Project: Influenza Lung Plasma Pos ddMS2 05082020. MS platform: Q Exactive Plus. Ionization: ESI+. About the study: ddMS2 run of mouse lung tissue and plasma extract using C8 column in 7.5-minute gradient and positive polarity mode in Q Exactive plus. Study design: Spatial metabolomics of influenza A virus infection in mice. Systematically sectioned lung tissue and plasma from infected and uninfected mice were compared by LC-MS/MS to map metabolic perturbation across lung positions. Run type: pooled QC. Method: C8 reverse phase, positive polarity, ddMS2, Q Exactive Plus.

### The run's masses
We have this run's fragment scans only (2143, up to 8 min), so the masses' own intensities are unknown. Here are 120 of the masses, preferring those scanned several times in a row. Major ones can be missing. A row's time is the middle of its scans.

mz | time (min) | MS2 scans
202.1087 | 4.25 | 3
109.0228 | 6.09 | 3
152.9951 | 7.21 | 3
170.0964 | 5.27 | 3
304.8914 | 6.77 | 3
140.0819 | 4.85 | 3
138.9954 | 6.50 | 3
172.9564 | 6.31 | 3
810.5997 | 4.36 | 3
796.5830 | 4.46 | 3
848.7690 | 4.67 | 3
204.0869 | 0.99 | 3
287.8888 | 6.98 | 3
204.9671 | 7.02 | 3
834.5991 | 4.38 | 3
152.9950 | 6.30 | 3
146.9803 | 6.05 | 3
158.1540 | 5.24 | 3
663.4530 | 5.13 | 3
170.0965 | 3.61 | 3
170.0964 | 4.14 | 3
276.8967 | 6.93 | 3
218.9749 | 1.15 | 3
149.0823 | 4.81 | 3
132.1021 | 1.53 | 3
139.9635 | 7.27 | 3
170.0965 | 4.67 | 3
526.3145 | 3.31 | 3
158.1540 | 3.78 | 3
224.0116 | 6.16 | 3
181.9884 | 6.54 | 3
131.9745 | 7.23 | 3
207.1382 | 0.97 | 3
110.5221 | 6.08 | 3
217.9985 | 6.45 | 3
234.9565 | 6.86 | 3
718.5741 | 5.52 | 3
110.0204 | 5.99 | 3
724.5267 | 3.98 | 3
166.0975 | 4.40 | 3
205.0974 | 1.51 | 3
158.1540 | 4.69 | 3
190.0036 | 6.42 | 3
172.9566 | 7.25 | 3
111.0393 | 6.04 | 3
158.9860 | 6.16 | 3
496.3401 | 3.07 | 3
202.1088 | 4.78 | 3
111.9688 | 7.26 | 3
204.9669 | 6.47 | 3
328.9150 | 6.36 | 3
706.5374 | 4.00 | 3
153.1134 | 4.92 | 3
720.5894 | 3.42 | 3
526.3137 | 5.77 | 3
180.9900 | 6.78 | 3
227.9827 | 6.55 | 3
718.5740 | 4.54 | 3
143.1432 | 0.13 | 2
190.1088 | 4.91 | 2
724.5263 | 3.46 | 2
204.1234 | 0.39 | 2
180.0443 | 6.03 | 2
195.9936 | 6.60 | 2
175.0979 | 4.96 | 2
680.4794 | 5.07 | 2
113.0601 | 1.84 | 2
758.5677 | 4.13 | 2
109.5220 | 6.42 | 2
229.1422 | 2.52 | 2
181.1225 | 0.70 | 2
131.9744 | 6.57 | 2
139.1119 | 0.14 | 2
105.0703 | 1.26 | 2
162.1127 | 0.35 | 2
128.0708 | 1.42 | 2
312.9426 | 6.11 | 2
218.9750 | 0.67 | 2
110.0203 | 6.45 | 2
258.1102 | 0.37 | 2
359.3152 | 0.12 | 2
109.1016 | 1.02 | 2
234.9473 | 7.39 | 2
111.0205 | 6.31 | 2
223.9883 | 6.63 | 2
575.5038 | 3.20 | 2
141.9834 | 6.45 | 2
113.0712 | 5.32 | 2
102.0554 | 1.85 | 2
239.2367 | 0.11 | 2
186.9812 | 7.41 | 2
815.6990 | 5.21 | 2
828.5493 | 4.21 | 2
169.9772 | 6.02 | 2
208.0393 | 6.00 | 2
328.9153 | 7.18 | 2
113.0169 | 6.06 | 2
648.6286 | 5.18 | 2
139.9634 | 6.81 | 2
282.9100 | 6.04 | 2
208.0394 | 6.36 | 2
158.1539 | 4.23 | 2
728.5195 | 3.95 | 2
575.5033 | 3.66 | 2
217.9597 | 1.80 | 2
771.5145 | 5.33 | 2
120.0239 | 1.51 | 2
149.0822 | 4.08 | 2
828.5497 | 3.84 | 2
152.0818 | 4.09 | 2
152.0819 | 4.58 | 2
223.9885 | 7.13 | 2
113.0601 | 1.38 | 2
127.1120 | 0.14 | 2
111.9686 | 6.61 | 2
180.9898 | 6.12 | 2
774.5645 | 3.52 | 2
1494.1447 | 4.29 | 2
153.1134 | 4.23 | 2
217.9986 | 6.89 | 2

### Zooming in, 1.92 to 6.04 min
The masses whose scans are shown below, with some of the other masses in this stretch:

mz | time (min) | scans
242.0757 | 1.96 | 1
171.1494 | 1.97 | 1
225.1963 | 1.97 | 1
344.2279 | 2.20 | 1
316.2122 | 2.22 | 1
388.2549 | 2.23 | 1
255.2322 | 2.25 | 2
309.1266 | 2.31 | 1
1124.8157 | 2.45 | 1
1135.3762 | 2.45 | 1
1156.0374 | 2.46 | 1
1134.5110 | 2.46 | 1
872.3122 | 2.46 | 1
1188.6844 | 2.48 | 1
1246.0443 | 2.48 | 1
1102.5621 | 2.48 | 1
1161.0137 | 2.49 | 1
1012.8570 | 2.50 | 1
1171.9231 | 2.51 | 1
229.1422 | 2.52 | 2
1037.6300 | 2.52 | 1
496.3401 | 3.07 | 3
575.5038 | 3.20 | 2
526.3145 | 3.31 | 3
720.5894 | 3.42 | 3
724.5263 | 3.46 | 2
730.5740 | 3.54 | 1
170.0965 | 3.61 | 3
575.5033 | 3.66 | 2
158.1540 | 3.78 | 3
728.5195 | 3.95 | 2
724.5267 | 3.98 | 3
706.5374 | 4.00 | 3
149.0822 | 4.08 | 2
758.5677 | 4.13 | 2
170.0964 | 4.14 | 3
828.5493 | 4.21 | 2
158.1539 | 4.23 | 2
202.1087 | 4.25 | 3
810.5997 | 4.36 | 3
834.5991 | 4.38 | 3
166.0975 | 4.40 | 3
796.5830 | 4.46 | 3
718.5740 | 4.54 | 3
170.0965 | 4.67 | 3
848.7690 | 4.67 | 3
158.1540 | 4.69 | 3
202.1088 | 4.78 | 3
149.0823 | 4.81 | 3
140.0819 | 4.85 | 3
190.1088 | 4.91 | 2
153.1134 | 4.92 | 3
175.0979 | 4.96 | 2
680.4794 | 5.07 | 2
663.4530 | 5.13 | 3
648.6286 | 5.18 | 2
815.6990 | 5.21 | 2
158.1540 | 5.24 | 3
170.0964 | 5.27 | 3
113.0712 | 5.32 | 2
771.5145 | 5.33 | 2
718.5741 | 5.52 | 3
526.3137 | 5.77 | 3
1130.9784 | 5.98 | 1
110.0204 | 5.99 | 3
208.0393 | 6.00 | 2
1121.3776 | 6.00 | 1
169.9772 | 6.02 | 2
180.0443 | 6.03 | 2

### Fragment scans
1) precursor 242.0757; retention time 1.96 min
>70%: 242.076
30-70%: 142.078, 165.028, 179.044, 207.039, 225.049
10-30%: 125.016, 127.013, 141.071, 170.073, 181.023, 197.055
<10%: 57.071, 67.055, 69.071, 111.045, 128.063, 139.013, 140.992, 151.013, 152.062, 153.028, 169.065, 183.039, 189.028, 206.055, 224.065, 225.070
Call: Best ion formula, uncertain: C12H15ClNO2+. What was isolated is the M+2 isotope of that ion.

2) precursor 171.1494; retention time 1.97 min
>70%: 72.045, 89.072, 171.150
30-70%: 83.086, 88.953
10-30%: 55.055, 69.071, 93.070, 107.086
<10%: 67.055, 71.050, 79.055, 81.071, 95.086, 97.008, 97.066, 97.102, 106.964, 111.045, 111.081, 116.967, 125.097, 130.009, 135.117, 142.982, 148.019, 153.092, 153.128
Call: Ion C9H19N2O+, likely [M+H]+ of C9H18N2O; structure open. (p = 0.87).
Possible structures for C9H18N2O [M+H]+ (probability):
  3-Cyclohexyl-1,1-dimethylurea, CN(C)C(=O)NC1CCCCC1 39%
  not listed 61%
Peaks:
  55.055 C4H7+
  67.055 C5H7+
  69.071 C5H9+
  71.050 C4H7O+
  72.045 C3H6NO+
  79.055 C6H7+
  81.071 C6H9+
  83.086 C6H11+
  89.072 C3H9N2O+
  93.070 C7H9+
  95.086 C7H11+
  97.066 C6H9O+
  97.102 C7H13+
  107.086 C8H11+
  111.081 C7H11O+
  125.097 C8H13O+
  171.150 C9H19N2O+ precursor

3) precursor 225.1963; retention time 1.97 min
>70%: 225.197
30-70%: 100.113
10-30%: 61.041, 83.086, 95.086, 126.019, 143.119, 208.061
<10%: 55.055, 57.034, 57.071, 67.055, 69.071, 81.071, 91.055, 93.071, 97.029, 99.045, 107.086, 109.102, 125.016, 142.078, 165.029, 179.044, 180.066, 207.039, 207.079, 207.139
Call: Tentatively Dicyclohexylurea, O=C(NC1CCCCC1)NC1CCCCC1 (C13H24N2O, [M+H]+). (p = 0.52).
Possible structures for C13H24N2O [M+H]+ (probability):
  Dicyclohexylurea, O=C(NC1CCCCC1)NC1CCCCC1 52%
  not listed 48%
Peaks:
  55.055 C4H7+
  57.034 C3H5O+
  57.071 C4H9+
  67.055 C5H7+
  69.071 C5H9+
  81.071 C6H9+
  83.086 C6H11+
  91.055 C7H7+
  93.071 C7H9+
  95.086 C7H11+
  100.113 C6H14N+
  107.086 C8H11+
  109.102 C8H13+
  143.119 C7H15N2O+
  225.197 C13H25N2O+ precursor

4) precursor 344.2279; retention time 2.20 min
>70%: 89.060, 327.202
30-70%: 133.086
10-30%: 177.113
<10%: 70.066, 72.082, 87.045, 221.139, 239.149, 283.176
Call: C14H30O8, seen as [M+NH4]+; assigned to heptaethylene glycol, OCCOCCOCCOCCOCCOCCOCCO. (p = 0.96).
Possible structures for C14H30O8 [M+NH4]+ (probability):
  heptaethylene glycol, OCCOCCOCCOCCOCCOCCOCCO 96%
  not listed 4%
Peaks:
  89.060 C4H9O2+ (piece *CCOCCO)
  133.086 C6H13O3+ (piece *CCOCCOCCO)
  177.113 C8H17O4+ (piece *CCOCCOCCOCCO)
  283.176 C12H27O7+ (piece *OCCOCCOCCOCCOCCOCCO)
  327.202 C14H31O8+

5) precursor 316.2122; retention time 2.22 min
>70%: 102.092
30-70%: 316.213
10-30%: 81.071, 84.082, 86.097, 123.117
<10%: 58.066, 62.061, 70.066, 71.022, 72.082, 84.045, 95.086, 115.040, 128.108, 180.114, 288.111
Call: Ion C16H30NO5+, likely [M+H]+ of C16H29NO5; structure open. (p = 0.97).
Possible structures for C16H29NO5 [M+H]+ (probability):
  COC(=O)CCC(=O)OCCN1C(C)(C)CC(O)CC1(C)C 10%
  CC1(C)CC(OC(=O)CCCC(=O)O)CC(C)(C)N1CCO (in silico) 4%
  COC(=O)CCC(=O)OC1CC(C)(C)N(CCO)C(C)(C)C1 (in silico) 4%
  not listed 82%
Peaks:
  62.061 C2H8NO+
  70.066 C4H8N+
  81.071 C6H9+
  84.082 C5H10N+
  86.097 C5H12N+
  102.092 C5H12NO+
  115.040 C5H7O3+
  123.117 C9H15+
  316.213 C16H30NO5+ precursor

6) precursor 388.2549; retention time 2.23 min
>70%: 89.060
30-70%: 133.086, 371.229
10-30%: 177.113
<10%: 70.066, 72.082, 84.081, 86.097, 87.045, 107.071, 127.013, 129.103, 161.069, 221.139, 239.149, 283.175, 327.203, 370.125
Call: C16H34O9, seen as [M+NH4]+; assigned to Octaethylene glycol, OCCOCCOCCOCCOCCOCCOCCOCCO. (p = 0.90).
Possible structures for C16H34O9 [M+NH4]+ (probability):
  Octaethylene glycol, OCCOCCOCCOCCOCCOCCOCCOCCO 90%
  not listed 10%
Peaks:
  87.045 C4H7O2+
  89.060 C4H9O2+ (piece *CCOCCO)
  133.086 C6H13O3+ (piece *CCOCCOCCO)
  177.113 C8H17O4+ (piece *CCOCCOCCOCCO)
  371.229 C16H35O9+

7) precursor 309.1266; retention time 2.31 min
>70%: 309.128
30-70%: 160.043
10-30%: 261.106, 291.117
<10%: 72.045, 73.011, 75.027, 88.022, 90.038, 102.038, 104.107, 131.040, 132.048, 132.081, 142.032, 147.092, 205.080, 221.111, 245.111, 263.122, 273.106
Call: Best ion formula, uncertain: C15H21N2O3S+. (p = 0.59).
Peaks:
  88.022 C3H6NS+
  90.038 C3H8NS+
  102.038 C4H8NS+
  160.043 C6H10NO2S+
  221.111 C12H17N2S+
  261.106 C14H17N2OS+
  273.106 C15H17N2OS+
  291.117 C15H19N2O2S+
  309.128 C15H21N2O3S+ precursor

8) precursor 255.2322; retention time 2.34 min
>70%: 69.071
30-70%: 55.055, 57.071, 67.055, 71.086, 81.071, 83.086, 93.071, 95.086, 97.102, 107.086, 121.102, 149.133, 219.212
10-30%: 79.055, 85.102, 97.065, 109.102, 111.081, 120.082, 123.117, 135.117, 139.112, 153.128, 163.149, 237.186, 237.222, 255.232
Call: Level 2: 16-hydroxypalmitic acid | C16H32O3 | [M+H-H2O]+ | C(CCCCCCCCCCCCCO)CC(=O)O In shorthand, FA 16:0;O. Branching and double-bond position are not determined by this spectrum.
Peaks:
  55.055 C4H7+
  57.071 C4H9+
  67.055 C5H7+
  69.071 C5H9+
  71.086 C5H11+
  79.055 C6H7+
  81.071 C6H9+
  83.086 C6H11+
  85.102 C6H13+
  93.071 C7H9+
  95.086 C7H11+
  97.065 C6H9O+
  97.102 C7H13+
  107.086 C8H11+
  109.102 C8H13+
  111.081 C7H11O+
  121.102 C9H13+
  123.117 C9H15+
  135.117 C10H15+
  139.112 C9H15O+
  153.128 C10H17O+
  219.212 C16H27+
  237.222 C16H29O+
  255.232 C16H31O2+ precursor

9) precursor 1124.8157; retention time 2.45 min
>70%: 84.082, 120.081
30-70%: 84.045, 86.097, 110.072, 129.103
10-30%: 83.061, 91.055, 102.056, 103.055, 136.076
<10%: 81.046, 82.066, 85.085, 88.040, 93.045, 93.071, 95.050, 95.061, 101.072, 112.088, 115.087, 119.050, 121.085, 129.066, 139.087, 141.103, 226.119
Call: By mass alone: 120.081 C8H10N+, 115.087 C5H11N2O+, 110.072 C5H8N3+, 103.055 C8H7+, 102.056 C4H8NO2+, 101.072 C4H9N2O+, 95.061 C5H7N2+, 95.050 C6H7O+, 93.045 C5H5N2+, 91.055 C7H7+, 86.097 C5H12N+, 84.082 C5H10N+, 84.045 C4H6NO+, 83.061 C4H7N2+. No formula scored well. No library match.

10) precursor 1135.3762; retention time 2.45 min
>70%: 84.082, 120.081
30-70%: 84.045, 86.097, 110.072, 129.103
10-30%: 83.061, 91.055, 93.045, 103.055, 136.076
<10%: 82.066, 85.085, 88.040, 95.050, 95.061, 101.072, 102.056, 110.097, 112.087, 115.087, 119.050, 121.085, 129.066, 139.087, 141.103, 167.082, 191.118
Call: By mass alone: 120.081 C8H10N+, 115.087 C5H11N2O+, 110.072 C5H8N3+, 103.055 C8H7+, 102.056 C4H8NO2+, 101.072 C4H9N2O+, 95.061 C5H7N2+, 95.050 C6H7O+, 93.045 C5H5N2+, 91.055 C7H7+, 88.040 C3H6NO2+, 86.097 C5H12N+, 84.082 C5H10N+, 84.045 C4H6NO+, 83.061 C4H7N2+. No formula scored well. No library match.

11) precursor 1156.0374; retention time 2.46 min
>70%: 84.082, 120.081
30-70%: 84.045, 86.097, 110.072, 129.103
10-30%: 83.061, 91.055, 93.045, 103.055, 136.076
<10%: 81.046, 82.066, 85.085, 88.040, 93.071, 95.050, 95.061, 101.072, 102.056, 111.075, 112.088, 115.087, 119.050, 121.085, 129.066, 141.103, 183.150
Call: By mass alone: 120.081 C8H10N+, 115.087 C5H11N2O+, 110.072 C5H8N3+, 103.055 C8H7+, 102.056 C4H8NO2+, 101.072 C4H9N2O+, 95.050 C6H7O+, 93.045 C5H5N2+, 91.055 C7H7+, 86.097 C5H12N+, 84.082 C5H10N+, 84.045 C4H6NO+, 83.061 C4H7N2+. No formula scored well. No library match.

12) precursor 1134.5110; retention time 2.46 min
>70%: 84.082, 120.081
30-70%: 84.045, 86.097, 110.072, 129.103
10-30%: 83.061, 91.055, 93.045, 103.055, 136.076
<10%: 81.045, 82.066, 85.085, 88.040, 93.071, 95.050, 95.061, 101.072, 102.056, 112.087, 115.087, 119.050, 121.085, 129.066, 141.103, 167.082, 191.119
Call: By mass alone: 120.081 C8H10N+, 115.087 C5H11N2O+, 110.072 C5H8N3+, 103.055 C8H7+, 102.056 C4H8NO2+, 101.072 C4H9N2O+, 95.061 C5H7N2+, 95.050 C6H7O+, 93.045 C5H5N2+, 91.055 C7H7+, 88.040 C3H6NO2+, 86.097 C5H12N+, 84.082 C5H10N+, 84.045 C4H6NO+, 83.061 C4H7N2+. No formula scored well. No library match.

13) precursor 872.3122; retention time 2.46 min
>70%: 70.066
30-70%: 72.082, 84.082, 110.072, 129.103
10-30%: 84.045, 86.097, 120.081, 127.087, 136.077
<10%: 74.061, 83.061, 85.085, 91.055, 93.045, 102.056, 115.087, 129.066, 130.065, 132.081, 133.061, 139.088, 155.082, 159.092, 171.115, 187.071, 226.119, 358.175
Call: By mass alone: 159.092 C10H11N2+, 136.077 C8H10NO+, 130.065 C9H8N+, 120.081 C8H10N+, 115.087 C5H11N2O+, 110.072 C5H8N3+, 102.056 C4H8NO2+, 86.097 C5H12N+, 84.082 C5H10N+, 84.045 C4H6NO+, 83.061 C4H7N2+, 74.061 C3H8NO+, 72.082 C4H10N+, 70.066 C4H8N+. No formula scored well. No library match.

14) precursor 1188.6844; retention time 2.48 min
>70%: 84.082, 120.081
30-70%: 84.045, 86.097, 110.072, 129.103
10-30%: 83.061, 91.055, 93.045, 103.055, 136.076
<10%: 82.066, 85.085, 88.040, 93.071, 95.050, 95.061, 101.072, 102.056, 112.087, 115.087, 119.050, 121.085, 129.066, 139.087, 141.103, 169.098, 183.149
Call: By mass alone: 120.081 C8H10N+, 115.087 C5H11N2O+, 110.072 C5H8N3+, 103.055 C8H7+, 102.056 C4H8NO2+, 101.072 C4H9N2O+, 95.061 C5H7N2+, 95.050 C6H7O+, 93.045 C5H5N2+, 91.055 C7H7+, 86.097 C5H12N+, 84.082 C5H10N+, 84.045 C4H6NO+, 83.061 C4H7N2+. No formula scored well. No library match.

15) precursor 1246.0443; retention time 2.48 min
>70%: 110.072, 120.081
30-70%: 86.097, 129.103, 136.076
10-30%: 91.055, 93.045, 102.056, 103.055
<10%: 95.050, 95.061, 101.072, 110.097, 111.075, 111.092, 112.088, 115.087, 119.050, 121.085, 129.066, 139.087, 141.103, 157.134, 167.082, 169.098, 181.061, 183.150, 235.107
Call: By mass alone: 120.081 C8H10N+, 115.087 C5H11N2O+, 112.088 C5H10N3+, 110.072 C5H8N3+, 103.055 C8H7+, 102.056 C4H8NO2+, 101.072 C4H9N2O+, 95.061 C5H7N2+, 93.045 C5H5N2+, 91.055 C7H7+, 86.097 C5H12N+. No formula scored well. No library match.

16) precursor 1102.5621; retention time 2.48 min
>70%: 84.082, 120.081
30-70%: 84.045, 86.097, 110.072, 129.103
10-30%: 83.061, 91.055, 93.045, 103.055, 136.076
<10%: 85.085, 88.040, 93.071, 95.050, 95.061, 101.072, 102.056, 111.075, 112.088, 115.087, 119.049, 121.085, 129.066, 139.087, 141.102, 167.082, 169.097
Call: By mass alone: 120.081 C8H10N+, 115.087 C5H11N2O+, 110.072 C5H8N3+, 103.055 C8H7+, 102.056 C4H8NO2+, 101.072 C4H9N2O+, 93.045 C5H5N2+, 91.055 C7H7+, 88.040 C3H6NO2+, 86.097 C5H12N+, 84.082 C5H10N+, 84.045 C4H6NO+, 83.061 C4H7N2+. No formula scored well. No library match.

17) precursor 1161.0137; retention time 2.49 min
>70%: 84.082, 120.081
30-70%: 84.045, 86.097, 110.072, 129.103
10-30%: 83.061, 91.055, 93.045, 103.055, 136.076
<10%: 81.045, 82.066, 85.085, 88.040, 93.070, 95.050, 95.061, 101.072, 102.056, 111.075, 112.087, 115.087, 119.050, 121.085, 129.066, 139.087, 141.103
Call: By mass alone: 120.081 C8H10N+, 115.087 C5H11N2O+, 110.072 C5H8N3+, 103.055 C8H7+, 102.056 C4H8NO2+, 101.072 C4H9N2O+, 93.045 C5H5N2+, 91.055 C7H7+, 86.097 C5H12N+, 84.082 C5H10N+, 84.045 C4H6NO+, 83.061 C4H7N2+. No formula scored well. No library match.

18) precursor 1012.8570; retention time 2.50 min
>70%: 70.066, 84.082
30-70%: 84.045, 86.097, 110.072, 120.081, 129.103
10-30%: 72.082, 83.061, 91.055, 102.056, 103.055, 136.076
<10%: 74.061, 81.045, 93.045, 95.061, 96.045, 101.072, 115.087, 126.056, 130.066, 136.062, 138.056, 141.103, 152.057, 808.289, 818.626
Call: By mass alone: 138.056 C7H8NO2+, 120.081 C8H10N+, 115.087 C5H11N2O+, 110.072 C5H8N3+, 103.055 C8H7+, 102.056 C4H8NO2+, 101.072 C4H9N2O+, 96.045 C5H6NO+, 95.061 C5H7N2+, 93.045 C5H5N2+, 91.055 C7H7+, 86.097 C5H12N+, 84.082 C5H10N+, 84.045 C4H6NO+, 83.061 C4H7N2+, 81.045 C4H5N2+, 74.061 C3H8NO+, 72.082 C4H10N+, 70.066 C4H8N+. No formula scored well. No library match.

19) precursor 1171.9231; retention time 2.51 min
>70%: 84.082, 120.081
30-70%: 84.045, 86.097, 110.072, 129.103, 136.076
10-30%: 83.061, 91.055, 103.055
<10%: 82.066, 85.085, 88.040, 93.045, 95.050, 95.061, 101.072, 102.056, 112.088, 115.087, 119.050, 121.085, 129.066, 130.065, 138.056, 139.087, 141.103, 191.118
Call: By mass alone: 138.056 C7H8NO2+, 120.081 C8H10N+, 115.087 C5H11N2O+, 110.072 C5H8N3+, 103.055 C8H7+, 102.056 C4H8NO2+, 101.072 C4H9N2O+, 95.061 C5H7N2+, 95.050 C6H7O+, 93.045 C5H5N2+, 91.055 C7H7+, 86.097 C5H12N+, 84.082 C5H10N+, 84.045 C4H6NO+, 83.061 C4H7N2+, 82.066 C5H8N+. No formula scored well. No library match.

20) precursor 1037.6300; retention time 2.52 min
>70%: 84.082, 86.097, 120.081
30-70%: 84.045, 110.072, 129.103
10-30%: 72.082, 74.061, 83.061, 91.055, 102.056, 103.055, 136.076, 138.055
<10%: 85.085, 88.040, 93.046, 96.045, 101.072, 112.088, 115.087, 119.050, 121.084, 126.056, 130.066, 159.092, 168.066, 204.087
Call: By mass alone: 159.092 C10H11N2+, 126.056 C6H8NO2+, 120.081 C8H10N+, 115.087 C5H11N2O+, 110.072 C5H8N3+, 103.055 C8H7+, 102.056 C4H8NO2+, 101.072 C4H9N2O+, 96.045 C5H6NO+, 93.046 C5H5N2+, 91.055 C7H7+, 88.040 C3H6NO2+, 86.097 C5H12N+, 84.082 C5H10N+, 84.045 C4H6NO+, 83.061 C4H7N2+, 74.061 C3H8NO+, 72.082 C4H10N+. No formula scored well. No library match.

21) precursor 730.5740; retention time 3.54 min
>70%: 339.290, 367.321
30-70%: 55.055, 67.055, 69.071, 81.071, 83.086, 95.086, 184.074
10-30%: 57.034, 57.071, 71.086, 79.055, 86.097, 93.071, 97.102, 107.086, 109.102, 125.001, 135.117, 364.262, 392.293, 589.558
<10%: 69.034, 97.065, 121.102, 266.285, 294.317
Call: Ion formula C41H81NO7P+; adduct and structure open. (p = 1.00).
Peaks:
  55.055 C4H7+
  57.034 C3H5O+
  57.071 C4H9+
  67.055 C5H7+
  69.034 C4H5O+
  69.071 C5H9+
  71.086 C5H11+
  79.055 C6H7+
  81.071 C6H9+
  83.086 C6H11+
  86.097 C5H12N+
  93.071 C7H9+
  95.086 C7H11+
  97.065 C6H9O+
  97.102 C7H13+
  107.086 C8H11+
  109.102 C8H13+
  121.102 C9H13+
  125.001 C2H6O4P+
  135.117 C10H15+
  184.074 C5H15NO4P+
  266.285 C18H36N+
  294.317 C20H40N+
  364.262 C22H36O4+•
  367.321 C23H43O3+
  392.293 C20H43NO4P+
  589.558 C39H73O3+

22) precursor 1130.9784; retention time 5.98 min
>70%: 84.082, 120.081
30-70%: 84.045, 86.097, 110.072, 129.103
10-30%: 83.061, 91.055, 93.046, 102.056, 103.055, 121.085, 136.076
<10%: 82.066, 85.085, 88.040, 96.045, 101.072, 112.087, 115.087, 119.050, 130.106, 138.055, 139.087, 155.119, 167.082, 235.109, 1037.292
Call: By mass alone: 120.081 C8H10N+, 115.087 C5H11N2O+, 112.087 C5H10N3+, 110.072 C5H8N3+, 103.055 C8H7+, 102.056 C4H8NO2+, 101.072 C4H9N2O+, 96.045 C5H6NO+, 93.046 C5H5N2+, 91.055 C7H7+, 86.097 C5H12N+, 84.082 C5H10N+, 84.045 C4H6NO+, 83.061 C4H7N2+. No formula scored well. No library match.

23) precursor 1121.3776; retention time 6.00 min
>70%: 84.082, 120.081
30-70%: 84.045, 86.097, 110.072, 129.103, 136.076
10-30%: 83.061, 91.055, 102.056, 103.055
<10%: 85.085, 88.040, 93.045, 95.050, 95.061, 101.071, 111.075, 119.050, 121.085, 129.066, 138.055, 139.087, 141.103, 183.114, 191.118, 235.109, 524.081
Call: By mass alone: 141.103 C7H13N2O+, 120.081 C8H10N+, 110.072 C5H8N3+, 103.055 C8H7+, 102.056 C4H8NO2+, 101.071 C4H9N2O+, 95.061 C5H7N2+, 95.050 C6H7O+, 93.045 C5H5N2+, 91.055 C7H7+, 86.097 C5H12N+, 84.082 C5H10N+, 84.045 C4H6NO+, 83.061 C4H7N2+. No formula scored well. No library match.

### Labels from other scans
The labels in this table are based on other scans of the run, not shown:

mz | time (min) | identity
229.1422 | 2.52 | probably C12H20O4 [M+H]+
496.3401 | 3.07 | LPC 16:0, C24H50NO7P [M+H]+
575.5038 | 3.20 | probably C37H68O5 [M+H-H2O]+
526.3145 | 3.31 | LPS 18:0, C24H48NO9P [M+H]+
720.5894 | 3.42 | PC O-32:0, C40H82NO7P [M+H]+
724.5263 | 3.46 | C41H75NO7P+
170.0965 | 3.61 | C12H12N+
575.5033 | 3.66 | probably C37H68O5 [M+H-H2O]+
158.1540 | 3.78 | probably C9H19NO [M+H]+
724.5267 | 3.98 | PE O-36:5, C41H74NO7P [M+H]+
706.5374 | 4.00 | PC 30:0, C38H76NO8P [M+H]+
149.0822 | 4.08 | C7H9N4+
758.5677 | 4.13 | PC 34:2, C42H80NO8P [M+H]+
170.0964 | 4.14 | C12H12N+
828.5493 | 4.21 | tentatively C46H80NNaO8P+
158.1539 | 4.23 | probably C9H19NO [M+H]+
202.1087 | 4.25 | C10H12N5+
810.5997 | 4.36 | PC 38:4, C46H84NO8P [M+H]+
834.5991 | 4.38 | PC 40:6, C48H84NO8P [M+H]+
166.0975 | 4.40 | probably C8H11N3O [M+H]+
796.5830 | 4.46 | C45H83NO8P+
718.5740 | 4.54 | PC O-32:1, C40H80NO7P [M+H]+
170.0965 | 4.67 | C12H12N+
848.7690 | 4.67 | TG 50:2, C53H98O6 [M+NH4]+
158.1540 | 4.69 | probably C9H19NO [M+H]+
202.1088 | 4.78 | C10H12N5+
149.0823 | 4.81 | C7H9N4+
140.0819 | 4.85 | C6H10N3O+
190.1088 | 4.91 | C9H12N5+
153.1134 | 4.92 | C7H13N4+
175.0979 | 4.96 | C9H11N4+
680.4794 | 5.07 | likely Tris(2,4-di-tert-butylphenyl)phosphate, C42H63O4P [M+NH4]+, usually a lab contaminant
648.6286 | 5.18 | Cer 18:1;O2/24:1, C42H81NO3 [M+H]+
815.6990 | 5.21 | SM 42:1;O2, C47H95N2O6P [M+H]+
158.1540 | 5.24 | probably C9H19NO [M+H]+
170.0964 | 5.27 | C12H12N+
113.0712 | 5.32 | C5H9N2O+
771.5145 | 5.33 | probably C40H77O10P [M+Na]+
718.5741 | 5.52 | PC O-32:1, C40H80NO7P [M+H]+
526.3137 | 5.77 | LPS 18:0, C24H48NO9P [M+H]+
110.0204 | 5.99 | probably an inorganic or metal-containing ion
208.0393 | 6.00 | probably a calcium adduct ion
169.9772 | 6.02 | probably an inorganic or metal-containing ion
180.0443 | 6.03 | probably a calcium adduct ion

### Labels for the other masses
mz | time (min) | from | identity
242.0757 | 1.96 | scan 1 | perhaps an isotope peak of C12H15ClNO2+
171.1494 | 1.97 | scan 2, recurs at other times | probably C9H18N2O [M+H]+ (perhaps background, or a peak's tail)
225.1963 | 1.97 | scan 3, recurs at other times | tentatively Dicyclohexylurea, C13H24N2O [M+H]+, usually a lab contaminant (perhaps background, or a peak's tail)
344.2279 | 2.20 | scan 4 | heptaethylene glycol, C14H30O8 [M+NH4]+, usually a lab contaminant
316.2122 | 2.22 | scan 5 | probably C16H29NO5 [M+H]+
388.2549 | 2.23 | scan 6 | Octaethylene glycol, C16H34O9 [M+NH4]+, usually a lab contaminant
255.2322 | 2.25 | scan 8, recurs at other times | putatively 16-hydroxypalmitic acid or an isomer, C16H32O3 [M+H-H2O]+ (perhaps background, or a peak's tail)
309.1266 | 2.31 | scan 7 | tentatively C15H21N2O3S+
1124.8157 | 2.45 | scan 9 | unknown
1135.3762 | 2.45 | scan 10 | unknown
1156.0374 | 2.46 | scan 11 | unknown
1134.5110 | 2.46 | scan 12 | unknown
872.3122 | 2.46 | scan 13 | unknown
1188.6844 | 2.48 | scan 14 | unknown
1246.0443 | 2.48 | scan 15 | unknown
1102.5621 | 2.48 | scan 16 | unknown
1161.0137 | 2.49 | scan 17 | unknown
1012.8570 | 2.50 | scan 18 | unknown
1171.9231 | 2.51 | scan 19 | unknown
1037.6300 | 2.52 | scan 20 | unknown
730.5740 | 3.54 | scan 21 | C41H81NO7P+
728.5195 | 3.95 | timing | probably [M+Na]+ of the molecule that gives 706.5374 (PC 30:0)
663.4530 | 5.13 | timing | probably [M+H]+ of the molecule that gives 680.4794 (likely Tris(2,4-di-tert-butylphenyl)phosphate), usually a lab contaminant
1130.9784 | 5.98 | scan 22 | unknown
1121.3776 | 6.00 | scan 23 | unknown

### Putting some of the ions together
- At 4.00 min, 2 masses probably come from one molecule, PC 30:0 (C38H76NO8P): 706.5374 [M+H]+ and 728.5195 [M+Na]+.
- At 5.07 min, 2 masses probably come from one molecule, likely Tris(2,4-di-tert-butylphenyl)phosphate (C42H63O4P), usually a lab contaminant: 680.4794 [M+NH4]+ and 663.4530 [M+H]+.